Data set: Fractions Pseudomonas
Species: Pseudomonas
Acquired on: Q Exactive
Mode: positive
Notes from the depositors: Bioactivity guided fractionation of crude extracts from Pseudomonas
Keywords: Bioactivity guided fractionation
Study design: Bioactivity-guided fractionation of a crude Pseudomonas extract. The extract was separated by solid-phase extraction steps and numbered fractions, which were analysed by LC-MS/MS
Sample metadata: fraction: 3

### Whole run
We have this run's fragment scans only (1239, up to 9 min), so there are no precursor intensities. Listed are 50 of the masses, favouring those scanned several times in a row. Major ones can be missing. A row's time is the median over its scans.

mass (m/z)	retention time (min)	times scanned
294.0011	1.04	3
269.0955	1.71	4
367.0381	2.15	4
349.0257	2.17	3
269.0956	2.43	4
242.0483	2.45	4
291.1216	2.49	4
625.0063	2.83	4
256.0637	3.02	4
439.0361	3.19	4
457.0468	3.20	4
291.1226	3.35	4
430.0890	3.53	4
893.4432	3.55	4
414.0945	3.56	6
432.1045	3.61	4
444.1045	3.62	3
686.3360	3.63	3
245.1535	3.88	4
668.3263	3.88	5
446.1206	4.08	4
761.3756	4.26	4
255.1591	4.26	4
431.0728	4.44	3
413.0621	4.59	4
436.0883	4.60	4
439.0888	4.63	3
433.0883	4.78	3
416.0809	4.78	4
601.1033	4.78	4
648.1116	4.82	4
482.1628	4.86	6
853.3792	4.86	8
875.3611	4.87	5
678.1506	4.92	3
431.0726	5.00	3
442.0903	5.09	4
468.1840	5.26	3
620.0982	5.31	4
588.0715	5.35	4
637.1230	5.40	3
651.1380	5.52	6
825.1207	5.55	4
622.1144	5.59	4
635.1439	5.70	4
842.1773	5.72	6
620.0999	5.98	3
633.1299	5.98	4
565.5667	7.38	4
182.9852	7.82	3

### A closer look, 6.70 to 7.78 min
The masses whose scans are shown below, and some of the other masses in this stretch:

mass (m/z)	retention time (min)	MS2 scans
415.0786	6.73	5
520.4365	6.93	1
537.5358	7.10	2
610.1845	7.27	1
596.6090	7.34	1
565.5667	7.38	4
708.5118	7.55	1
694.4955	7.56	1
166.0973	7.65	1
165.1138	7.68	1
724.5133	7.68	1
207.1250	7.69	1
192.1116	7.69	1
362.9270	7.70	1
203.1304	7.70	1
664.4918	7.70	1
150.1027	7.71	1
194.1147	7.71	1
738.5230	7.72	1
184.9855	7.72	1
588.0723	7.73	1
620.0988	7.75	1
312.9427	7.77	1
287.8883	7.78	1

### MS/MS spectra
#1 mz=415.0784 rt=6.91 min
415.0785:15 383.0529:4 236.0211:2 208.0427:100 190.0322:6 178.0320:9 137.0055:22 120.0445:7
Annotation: Best ion formula, uncertain: C20H19N2O4S2+. (p = 0.77).
Annotated peaks:
415.0785 precursor
383.0529 C19H15N2O3S2+
208.0427 C10H10NO2S+
190.0322 C10H8NOS+
178.0320 C9H8NOS+
137.0055 C7H5OS+
120.0445 C7H6NO+

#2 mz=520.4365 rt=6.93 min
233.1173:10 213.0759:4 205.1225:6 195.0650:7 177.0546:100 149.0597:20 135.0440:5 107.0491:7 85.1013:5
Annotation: C32H58NO4+; most likely C32H54O4 as [M+NH4]+. No structure assigned. (p = 0.94).
Annotated peaks:
233.1173 C14H17O3+
205.1225 C13H17O2+
195.0650 C10H11O4+
177.0546 C10H9O3+
149.0597 C9H9O2+
135.0440 C8H7O2+
107.0491 C7H7O+
85.1013 C6H13+

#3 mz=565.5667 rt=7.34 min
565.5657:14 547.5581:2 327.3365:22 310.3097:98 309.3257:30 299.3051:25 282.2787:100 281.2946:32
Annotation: Ion formula C36H73N2O2+; adduct and structure open. (p = 1.00). Likely class: Fatty Acyls.
Annotated peaks:
565.5657 precursor
327.3365 C20H43N2O+
310.3097 C20H40NO+
309.3257 C20H41N2+
299.3051 C18H39N2O+
282.2787 C18H36NO+
281.2946 C18H37N2+

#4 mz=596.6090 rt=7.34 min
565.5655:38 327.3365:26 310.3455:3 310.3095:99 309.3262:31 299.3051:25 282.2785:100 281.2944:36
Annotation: Best ion formula, uncertain: C37H78N3O2+. (p = 0.53).
Annotated peaks:
565.5655 C36H73N2O2+
327.3365 C20H43N2O+
310.3095 C20H40NO+
309.3262 C20H41N2+
299.3051 C18H39N2O+
282.2785 C18H36NO+
281.2944 C18H37N2+
Chance of each structure for C37H74N2O2 [M+NH4]+:
N-[2-(heptadecanoylamino)ethyl]octadecanamide, CCCCCCCCCCCCCCCCCC(=O)NCCNC(=O)CCCCCCCCCCCCCCCC (50%)
something else (50%)

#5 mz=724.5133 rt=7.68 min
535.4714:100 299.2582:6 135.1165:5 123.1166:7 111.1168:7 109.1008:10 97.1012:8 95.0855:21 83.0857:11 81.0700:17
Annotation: Lipid: PG 31:1 (C37H71O10P, [M+NH4]+). Only the total of carbons and double bonds is known.
Annotated peaks:
535.4714 C34H63O4+
299.2582 C18H35O3+
135.1165 C10H15+
123.1166 C9H15+
111.1168 C8H15+
109.1008 C8H13+
97.1012 C7H13+
95.0855 C7H11+
83.0857 C6H11+
81.0700 C6H9+

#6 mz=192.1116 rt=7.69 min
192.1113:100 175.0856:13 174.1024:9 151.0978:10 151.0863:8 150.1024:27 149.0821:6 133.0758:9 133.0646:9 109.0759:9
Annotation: Neutral losses: NH3 to 175.0856. Fragments with one fitting formula: 174.1024 C10H12N3+, 151.0978 C7H11N4+, 150.1024 C8H12N3+, 149.0821 C7H9N4+, 133.0758 C8H9N2+, 109.0759 C6H9N2+.

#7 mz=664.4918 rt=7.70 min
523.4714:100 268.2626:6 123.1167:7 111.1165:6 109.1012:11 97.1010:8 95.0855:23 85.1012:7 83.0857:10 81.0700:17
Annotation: [M+H]+ of PE 30:0, C35H70NO8P (rule-based lipid annotation).
Annotated peaks:
523.4714 C33H63O4+
268.2626 C17H34NO+
123.1167 C9H15+
111.1165 C8H15+
109.1012 C8H13+
97.1010 C7H13+
95.0855 C7H11+
85.1012 C6H13+
83.0857 C6H11+
81.0700 C6H9+

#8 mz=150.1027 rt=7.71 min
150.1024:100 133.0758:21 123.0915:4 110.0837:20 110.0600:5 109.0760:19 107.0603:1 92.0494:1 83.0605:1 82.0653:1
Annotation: Ion formula C8H12N3+; adduct and structure open. (p = 1.00).
Annotated peaks:
150.1024 precursor
133.0758 C8H9N2+
123.0915 C7H11N2+
109.0760 C6H9N2+
107.0603 C6H7N2+
92.0494 C6H6N+

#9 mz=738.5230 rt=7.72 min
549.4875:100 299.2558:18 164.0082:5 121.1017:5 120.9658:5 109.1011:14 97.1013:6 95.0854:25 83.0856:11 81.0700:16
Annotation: C38H77NO10P+; most likely C38H73O10P as [M+NH4]+. No structure assigned. (p = 0.94). Likely class: Glycerophospholipids.
Annotated peaks:
549.4875 C35H65O4+
121.1017 C9H13+
109.1011 C8H13+
97.1013 C7H13+
95.0854 C7H11+
83.0856 C6H11+
81.0700 C6H9+

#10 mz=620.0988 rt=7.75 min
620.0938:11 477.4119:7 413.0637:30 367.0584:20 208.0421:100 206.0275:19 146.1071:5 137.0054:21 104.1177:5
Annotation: Best ion formula, uncertain: C30H26N3O6S3+. (p = 0.55).
Annotated peaks:
620.0938 precursor
208.0421 C10H10NO2S+
206.0275 C10H8NO2S+
137.0054 C7H5OS+

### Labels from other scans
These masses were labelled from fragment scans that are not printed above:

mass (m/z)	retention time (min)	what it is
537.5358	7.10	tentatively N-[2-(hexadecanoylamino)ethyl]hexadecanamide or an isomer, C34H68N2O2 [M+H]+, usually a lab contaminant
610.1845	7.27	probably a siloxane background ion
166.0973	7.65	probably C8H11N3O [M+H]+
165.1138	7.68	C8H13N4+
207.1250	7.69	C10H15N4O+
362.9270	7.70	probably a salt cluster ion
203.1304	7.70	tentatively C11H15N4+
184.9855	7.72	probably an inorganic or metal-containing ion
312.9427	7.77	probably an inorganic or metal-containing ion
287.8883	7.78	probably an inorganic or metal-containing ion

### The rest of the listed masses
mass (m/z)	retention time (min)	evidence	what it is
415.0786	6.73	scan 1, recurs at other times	tentatively C20H19N2O4S2+ (perhaps background, or a peak's tail)
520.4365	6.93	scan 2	probably C32H54O4 [M+NH4]+
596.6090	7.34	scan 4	tentatively C37H78N3O2+
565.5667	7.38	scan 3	C36H73N2O2+
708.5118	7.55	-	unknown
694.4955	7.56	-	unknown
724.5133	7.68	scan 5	PG 31:1 or its isomer BMP, C37H71O10P [M+NH4]+
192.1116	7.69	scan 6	unknown
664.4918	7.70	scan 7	PE 30:0, C35H70NO8P [M+H]+
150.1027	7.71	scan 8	C8H12N3+
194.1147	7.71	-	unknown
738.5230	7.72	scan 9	probably C38H73O10P [M+NH4]+
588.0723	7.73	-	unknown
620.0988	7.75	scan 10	tentatively C30H26N3O6S3+